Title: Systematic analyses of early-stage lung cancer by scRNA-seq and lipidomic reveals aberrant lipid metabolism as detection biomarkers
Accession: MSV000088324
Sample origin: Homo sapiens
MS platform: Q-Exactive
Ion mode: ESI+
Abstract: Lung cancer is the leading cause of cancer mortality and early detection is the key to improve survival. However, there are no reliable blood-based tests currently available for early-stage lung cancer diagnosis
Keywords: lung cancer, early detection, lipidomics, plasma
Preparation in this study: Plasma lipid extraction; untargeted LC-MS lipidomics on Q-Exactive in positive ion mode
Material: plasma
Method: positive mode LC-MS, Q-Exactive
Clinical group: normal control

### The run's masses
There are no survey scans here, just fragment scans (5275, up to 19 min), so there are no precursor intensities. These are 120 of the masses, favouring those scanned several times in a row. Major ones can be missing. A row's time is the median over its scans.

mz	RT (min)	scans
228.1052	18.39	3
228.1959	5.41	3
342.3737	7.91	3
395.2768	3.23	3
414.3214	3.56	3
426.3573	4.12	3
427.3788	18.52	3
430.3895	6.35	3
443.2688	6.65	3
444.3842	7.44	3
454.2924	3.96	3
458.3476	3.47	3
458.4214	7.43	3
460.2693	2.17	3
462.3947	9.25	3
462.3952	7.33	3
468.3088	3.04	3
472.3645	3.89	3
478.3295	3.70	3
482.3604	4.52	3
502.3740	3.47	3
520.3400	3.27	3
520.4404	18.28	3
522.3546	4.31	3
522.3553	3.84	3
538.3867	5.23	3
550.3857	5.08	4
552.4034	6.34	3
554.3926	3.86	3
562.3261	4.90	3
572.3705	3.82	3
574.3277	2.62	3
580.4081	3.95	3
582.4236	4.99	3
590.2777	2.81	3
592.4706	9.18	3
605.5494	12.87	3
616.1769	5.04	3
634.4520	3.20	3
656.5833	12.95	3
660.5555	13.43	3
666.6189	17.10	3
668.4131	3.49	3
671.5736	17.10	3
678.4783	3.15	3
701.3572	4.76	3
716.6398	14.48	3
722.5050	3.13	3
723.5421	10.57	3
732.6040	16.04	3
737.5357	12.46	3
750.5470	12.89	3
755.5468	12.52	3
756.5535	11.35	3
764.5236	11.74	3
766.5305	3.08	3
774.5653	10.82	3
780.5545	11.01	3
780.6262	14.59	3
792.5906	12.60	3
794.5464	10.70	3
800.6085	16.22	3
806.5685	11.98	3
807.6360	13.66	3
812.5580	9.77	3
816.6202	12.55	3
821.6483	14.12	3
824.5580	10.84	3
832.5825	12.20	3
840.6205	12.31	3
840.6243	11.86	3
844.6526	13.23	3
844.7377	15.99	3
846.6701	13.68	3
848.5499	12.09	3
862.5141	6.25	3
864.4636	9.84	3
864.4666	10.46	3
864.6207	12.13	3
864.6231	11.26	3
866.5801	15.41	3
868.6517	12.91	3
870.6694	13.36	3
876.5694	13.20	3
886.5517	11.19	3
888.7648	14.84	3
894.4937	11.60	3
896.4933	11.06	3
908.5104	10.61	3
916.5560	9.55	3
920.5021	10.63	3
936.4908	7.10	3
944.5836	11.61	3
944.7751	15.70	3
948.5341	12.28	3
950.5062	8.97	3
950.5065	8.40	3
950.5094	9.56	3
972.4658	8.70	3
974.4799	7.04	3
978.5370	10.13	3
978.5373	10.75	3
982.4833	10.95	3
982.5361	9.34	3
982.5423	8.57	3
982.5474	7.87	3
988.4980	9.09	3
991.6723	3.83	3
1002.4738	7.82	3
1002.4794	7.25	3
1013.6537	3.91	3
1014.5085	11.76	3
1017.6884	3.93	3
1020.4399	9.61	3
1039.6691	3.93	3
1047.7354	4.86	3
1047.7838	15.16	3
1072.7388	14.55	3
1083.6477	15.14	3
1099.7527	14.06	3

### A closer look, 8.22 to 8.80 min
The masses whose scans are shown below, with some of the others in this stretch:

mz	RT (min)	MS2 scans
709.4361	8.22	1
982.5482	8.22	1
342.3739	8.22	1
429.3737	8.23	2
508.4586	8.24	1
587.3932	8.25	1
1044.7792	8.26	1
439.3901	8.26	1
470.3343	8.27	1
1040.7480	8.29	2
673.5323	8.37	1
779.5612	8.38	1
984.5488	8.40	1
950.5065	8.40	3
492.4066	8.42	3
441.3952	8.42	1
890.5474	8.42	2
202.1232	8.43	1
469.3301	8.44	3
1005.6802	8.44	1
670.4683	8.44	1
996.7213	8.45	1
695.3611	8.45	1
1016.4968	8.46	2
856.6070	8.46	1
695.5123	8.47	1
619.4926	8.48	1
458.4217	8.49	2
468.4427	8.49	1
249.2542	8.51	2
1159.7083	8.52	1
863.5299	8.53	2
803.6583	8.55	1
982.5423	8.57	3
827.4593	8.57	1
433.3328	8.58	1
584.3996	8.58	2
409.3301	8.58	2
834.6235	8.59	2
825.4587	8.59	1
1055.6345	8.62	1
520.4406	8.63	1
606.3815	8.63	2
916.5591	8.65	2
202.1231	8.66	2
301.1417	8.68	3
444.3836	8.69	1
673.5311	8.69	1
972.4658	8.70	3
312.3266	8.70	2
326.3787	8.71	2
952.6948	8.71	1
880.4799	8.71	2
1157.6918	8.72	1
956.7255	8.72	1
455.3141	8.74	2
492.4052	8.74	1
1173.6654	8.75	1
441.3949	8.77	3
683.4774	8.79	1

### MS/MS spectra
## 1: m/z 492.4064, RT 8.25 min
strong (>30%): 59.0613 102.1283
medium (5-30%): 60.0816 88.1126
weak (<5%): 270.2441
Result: Ion formula probably C30H54NO4+.
Assigned peaks: 270.2441 C16H32NO2+; 102.1283 C6H16N+; 88.1126 C5H14N+; 60.0816 C3H10N+

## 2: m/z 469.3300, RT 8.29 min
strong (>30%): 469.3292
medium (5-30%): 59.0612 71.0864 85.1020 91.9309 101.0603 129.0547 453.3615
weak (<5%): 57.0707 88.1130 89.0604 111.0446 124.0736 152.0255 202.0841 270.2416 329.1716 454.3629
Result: Ion formula probably C28H46NaO4+. This ion alone may not settle the call.
Assigned peaks: 469.3292 C28H46NaO4+ precursor; 329.1716 C18H26NaO4+ (C10H20 lost); 129.0547 C6H9O3+; 111.0446 C6H7O2+; 101.0603 C5H9O2+; 85.1020 C6H13+; 71.0864 C5H11+; 57.0707 C4H9+

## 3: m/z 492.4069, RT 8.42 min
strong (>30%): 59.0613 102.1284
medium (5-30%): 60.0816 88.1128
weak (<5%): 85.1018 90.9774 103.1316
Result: Ion formula probably C30H54NO4+.
Assigned peaks: 102.1284 C6H16N+; 88.1128 C5H14N+; 60.0816 C3H10N+

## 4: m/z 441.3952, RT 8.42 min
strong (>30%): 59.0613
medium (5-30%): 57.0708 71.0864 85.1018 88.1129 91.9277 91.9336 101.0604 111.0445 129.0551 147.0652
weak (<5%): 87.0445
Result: Likely formula C27H52O4 ([M+H]+, ion C27H53O4+). Class: Fatty Acyls.
Assigned peaks: 147.0652 C6H11O4+; 129.0551 C6H9O3+; 111.0445 C6H7O2+; 101.0604 C5H9O2+; 85.1018 C6H13+; 71.0864 C5H11+; 57.0708 C4H9+
Structure candidates for C27H52O4 [M+H]+, most likely first: CCCCCCCCCCCCCOC(=O)CCCCC(=O)OCCCCCCCC (in silico): 0.14; something else: 0.86

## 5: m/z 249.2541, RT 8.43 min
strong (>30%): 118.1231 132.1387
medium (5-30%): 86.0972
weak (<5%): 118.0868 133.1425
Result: Small ions: 132.1387 C7H18NO+, 118.1231 C6H16NO+. No confident formula. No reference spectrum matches.

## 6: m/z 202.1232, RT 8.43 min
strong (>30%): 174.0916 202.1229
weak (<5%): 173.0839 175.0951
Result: Tentatively 6-ethoxy-2,4-dimethylquinoline, CCOc1ccc2nc(C)cc(C)c2c1 (C13H15NO, [M+H]+).
Assigned peaks: 202.1229 C13H16NO+ precursor; 174.0916 C11H12NO+ (C2H4 lost)
Structure candidates for C13H15NO [M+H]+, most likely first: 6-ethoxy-2,4-dimethylquinoline, CCOc1ccc2nc(C)cc(C)c2c1: 0.66; something else: 0.34

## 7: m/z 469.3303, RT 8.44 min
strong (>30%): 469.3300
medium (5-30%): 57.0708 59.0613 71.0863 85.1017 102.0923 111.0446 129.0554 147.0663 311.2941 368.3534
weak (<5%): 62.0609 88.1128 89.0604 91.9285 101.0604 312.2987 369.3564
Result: Ion formula probably C28H46NaO4+. This ion alone may not settle the call.
Assigned peaks: 469.3300 C28H46NaO4+ precursor; 311.2941 C20H39O2+ (C8H7NaO2 lost); 147.0663 C6H11O4+; 129.0554 C6H9O3+; 111.0446 C6H7O2+; 101.0604 C5H9O2+; 85.1017 C6H13+; 71.0863 C5H11+; 57.0708 C4H9+

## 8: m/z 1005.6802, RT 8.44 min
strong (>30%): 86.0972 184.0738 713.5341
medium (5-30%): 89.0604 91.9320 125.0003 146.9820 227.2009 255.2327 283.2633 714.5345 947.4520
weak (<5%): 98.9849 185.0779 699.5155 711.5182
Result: Small ions: 89.0604 C4H9O2+, 86.0972 C5H12N+. No confident formula. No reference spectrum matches.

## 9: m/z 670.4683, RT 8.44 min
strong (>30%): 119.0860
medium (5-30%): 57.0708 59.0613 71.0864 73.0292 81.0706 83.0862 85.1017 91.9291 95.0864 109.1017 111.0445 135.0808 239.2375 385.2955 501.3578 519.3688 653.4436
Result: Likely formula C40H60O7 ([M+NH4]+, ion C40H64NO7+).
Assigned peaks: 653.4436 C40H61O7+ (NH3 lost); 519.3688 C31H51O6+ (C9H13NO lost); 501.3578 C31H49O5+ (C9H15NO2 lost); 385.2955 C22H41O5+; 239.2375 C16H31O+; 135.0808 C9H11O+; 119.0860 C9H11+; 111.0445 C6H7O2+; 109.1017 C8H13+; 95.0864 C7H11+; 85.1017 C6H13+; 83.0862 C6H11+; 81.0706 C6H9+; 73.0292 C3H5O2+; 71.0864 C5H11+; 57.0708 C4H9+

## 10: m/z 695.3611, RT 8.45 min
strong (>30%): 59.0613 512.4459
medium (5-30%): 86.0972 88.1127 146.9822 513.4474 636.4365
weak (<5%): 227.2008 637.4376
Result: Small ions: 88.1127 C5H14N+, 86.0972 C5H12N+, 59.0613 C2H7N2+. Possible markers: 86.0972 (leucine or isoleucine immonium). No confident formula. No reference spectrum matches.

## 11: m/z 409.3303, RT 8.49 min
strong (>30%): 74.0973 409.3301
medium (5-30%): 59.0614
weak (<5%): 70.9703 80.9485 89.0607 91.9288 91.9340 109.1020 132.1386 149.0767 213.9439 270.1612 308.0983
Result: Small ions: 109.1020 C8H13+, 89.0607 C4H9O2+, 74.0973 C4H12N+, 59.0614 C2H7N2+. No confident formula. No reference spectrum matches.

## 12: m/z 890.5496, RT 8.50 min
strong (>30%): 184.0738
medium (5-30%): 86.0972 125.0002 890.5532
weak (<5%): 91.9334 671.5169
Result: Ion formula probably C47H82NNaO11P+. This ion alone may not settle the call.
Assigned peaks: 890.5532 C47H82NNaO11P+ precursor; 86.0972 C5H12N+

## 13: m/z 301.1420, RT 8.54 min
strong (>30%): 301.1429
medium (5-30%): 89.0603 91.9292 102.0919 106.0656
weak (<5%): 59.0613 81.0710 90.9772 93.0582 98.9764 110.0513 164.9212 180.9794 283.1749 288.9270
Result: Small ions: 106.0656 C7H8N+, 89.0603 C4H9O2+, 81.0710 C6H9+, 59.0613 C2H7N2+. Possible markers: 89.0603 (polyethylene glycol unit). No confident formula. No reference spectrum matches.

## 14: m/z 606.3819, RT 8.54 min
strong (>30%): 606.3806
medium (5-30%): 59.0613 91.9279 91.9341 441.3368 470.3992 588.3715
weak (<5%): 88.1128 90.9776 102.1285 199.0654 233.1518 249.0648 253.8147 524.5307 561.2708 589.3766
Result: Mass differences fit H2O to 588.3715. Small ions: 102.1285 C6H16N+, 88.1128 C5H14N+, 59.0613 C2H7N2+. No confident formula. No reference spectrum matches.

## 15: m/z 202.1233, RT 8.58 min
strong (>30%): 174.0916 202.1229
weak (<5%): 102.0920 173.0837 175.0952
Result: Tentatively 6-ethoxy-2,4-dimethylquinoline, CCOc1ccc2nc(C)cc(C)c2c1 (C13H15NO, [M+H]+).
Assigned peaks: 202.1229 C13H16NO+ precursor; 174.0916 C11H12NO+ (C2H4 lost)
Structure candidates for C13H15NO [M+H]+, most likely first: 6-ethoxy-2,4-dimethylquinoline, CCOc1ccc2nc(C)cc(C)c2c1: 0.66; something else: 0.34

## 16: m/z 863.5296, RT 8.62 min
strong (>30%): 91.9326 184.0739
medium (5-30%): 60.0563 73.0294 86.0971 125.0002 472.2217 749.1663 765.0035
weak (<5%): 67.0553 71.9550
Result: Small ions: 86.0971 C5H12N+, 73.0294 C3H5O2+. No confident formula. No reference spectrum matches.

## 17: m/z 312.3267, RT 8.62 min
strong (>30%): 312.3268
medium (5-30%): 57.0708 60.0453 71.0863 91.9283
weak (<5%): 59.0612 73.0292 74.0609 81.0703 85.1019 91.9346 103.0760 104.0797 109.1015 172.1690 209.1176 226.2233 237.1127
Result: Ion formula probably C20H42NO+. This scan alone may not settle the call.
Assigned peaks: 312.3268 C20H42NO+ precursor; 109.1015 C8H13+; 85.1019 C6H13+; 81.0703 C6H9+; 74.0609 C3H8NO+; 71.0863 C5H11+; 60.0453 C2H6NO+; 57.0708 C4H9+
Structure candidates for C20H41NO [M+H]+, most likely first: N-octadecylacetamide, CCCCCCCCCCCCCCCCCCNC(C)=O: 0.07; 4-hexadecylmorpholine, CCCCCCCCCCCCCCCCN1CCOCC1: 0.04; something else: 0.89

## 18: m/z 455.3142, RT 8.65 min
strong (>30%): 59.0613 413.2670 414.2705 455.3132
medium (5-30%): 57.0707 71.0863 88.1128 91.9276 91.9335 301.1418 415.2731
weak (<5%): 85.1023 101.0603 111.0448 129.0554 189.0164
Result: Ion formula probably C27H44NaO4+.

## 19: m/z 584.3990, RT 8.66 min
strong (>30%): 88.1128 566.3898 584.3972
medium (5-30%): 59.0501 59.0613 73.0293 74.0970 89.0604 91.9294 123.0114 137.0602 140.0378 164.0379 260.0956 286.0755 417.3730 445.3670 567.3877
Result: Mass differences fit H2O to 566.3898. Small ions: 89.0604 C4H9O2+, 88.1128 C5H14N+, 74.0970 C4H12N+, 73.0293 C3H5O2+, 59.0613 C2H7N2+, 59.0501 C3H7O+. Possible markers: 89.0604 (polyethylene glycol unit). No confident formula. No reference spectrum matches.

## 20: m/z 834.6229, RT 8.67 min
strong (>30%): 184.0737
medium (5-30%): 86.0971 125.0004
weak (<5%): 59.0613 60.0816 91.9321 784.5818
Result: A weak lead: PC 37:1;O2, C45H88NO10P, [M+H]+.
Assigned peaks: 184.0737 C5H15NO4P+; 125.0004 C2H6O4P+; 86.0971 C5H12N+; 60.0816 C3H10N+

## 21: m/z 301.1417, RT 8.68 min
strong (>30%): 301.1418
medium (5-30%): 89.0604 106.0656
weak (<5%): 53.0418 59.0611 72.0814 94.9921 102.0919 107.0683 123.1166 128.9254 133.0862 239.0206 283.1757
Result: Small ions: 106.0656 C7H8N+, 89.0604 C4H9O2+, 72.0814 C4H10N+, 59.0611 C2H7N2+. Possible markers: 89.0604 (polyethylene glycol unit). No confident formula. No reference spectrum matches.

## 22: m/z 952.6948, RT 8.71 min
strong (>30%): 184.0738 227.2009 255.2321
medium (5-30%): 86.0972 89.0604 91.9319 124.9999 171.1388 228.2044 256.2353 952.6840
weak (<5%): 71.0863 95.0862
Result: Small ions: 89.0604 C4H9O2+, 86.0972 C5H12N+. No confident formula. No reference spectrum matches.

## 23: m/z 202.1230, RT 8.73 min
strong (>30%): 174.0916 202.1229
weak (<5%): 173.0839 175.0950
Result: Tentatively 6-ethoxy-2,4-dimethylquinoline, CCOc1ccc2nc(C)cc(C)c2c1 (C13H15NO, [M+H]+).
Assigned peaks: 202.1229 C13H16NO+ precursor; 174.0916 C11H12NO+ (C2H4 lost)
Structure candidates for C13H15NO [M+H]+, most likely first: 6-ethoxy-2,4-dimethylquinoline, CCOc1ccc2nc(C)cc(C)c2c1: 0.66; something else: 0.34

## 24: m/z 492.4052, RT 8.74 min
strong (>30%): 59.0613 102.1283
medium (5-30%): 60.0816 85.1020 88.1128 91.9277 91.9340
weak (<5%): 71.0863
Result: Ion formula probably C30H54NO4+.
Assigned peaks: 102.1283 C6H16N+; 88.1128 C5H14N+; 85.1020 C6H13+; 60.0816 C3H10N+

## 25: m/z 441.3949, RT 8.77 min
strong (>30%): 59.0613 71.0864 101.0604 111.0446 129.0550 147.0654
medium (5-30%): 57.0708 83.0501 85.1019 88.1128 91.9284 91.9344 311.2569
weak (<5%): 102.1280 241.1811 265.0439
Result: Likely formula C27H52O4 ([M+H]+, ion C27H53O4+). Class: Fatty Acyls.
Assigned peaks: 241.1811 C14H25O3+; 147.0654 C6H11O4+; 129.0550 C6H9O3+; 111.0446 C6H7O2+; 101.0604 C5H9O2+; 85.1019 C6H13+; 83.0501 C5H7O+; 71.0864 C5H11+; 57.0708 C4H9+
Structure candidates for C27H52O4 [M+H]+, most likely first: CCCCCCCCCCCCCOC(=O)CCCCC(=O)OCCCCCCCC (in silico): 0.14; something else: 0.86

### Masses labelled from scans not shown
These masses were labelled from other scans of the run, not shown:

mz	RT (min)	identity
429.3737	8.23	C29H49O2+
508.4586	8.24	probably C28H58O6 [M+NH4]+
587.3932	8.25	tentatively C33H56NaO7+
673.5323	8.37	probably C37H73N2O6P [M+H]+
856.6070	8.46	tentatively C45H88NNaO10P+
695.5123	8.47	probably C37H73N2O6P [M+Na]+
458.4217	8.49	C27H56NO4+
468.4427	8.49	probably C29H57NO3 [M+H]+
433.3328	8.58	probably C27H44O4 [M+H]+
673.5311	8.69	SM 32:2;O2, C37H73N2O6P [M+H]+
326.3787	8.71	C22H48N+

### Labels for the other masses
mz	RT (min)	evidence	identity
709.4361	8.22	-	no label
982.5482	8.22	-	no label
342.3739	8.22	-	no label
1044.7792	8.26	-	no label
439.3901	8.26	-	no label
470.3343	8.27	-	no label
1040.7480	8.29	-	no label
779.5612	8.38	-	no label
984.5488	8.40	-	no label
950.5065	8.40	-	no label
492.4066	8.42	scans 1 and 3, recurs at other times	tentatively C30H54NO4+ (perhaps background, or a peak's tail)
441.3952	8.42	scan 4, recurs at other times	probably C27H52O4 [M+H]+ (perhaps background, or a peak's tail)
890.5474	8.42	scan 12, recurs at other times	tentatively C47H82NNaO11P+ (perhaps background, or a peak's tail)
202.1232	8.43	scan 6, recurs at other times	tentatively 6-ethoxy-2,4-dimethylquinoline, C13H15NO [M+H]+ (perhaps background, or a peak's tail)
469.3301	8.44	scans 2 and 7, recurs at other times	tentatively C28H46NaO4+ (perhaps background, or a peak's tail)
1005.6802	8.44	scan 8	no label
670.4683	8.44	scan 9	probably C40H60O7 [M+NH4]+
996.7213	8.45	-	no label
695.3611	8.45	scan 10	no label
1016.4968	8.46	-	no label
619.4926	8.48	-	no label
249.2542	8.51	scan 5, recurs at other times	no label (perhaps background, or a peak's tail)
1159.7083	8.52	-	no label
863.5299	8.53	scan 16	no label
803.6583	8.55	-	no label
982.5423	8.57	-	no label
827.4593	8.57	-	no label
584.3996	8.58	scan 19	no label
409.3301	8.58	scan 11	no label
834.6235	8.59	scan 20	tentatively PC 37:1;O2, C45H88NO10P [M+H]+
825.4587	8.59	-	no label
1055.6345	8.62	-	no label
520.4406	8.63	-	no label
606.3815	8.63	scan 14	no label
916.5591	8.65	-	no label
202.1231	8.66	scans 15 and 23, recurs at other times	tentatively 6-ethoxy-2,4-dimethylquinoline, C13H15NO [M+H]+ (perhaps background, or a peak's tail)
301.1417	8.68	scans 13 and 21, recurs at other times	no label (perhaps background, or a peak's tail)
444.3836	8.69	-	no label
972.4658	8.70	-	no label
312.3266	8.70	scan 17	tentatively C20H42NO+
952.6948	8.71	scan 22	no label
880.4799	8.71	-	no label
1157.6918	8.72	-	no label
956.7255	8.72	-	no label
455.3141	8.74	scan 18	tentatively C27H44NaO4+
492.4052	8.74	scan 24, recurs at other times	tentatively C30H54NO4+ (perhaps background, or a peak's tail)
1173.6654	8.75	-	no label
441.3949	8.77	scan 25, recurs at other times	probably C27H52O4 [M+H]+ (perhaps background, or a peak's tail)
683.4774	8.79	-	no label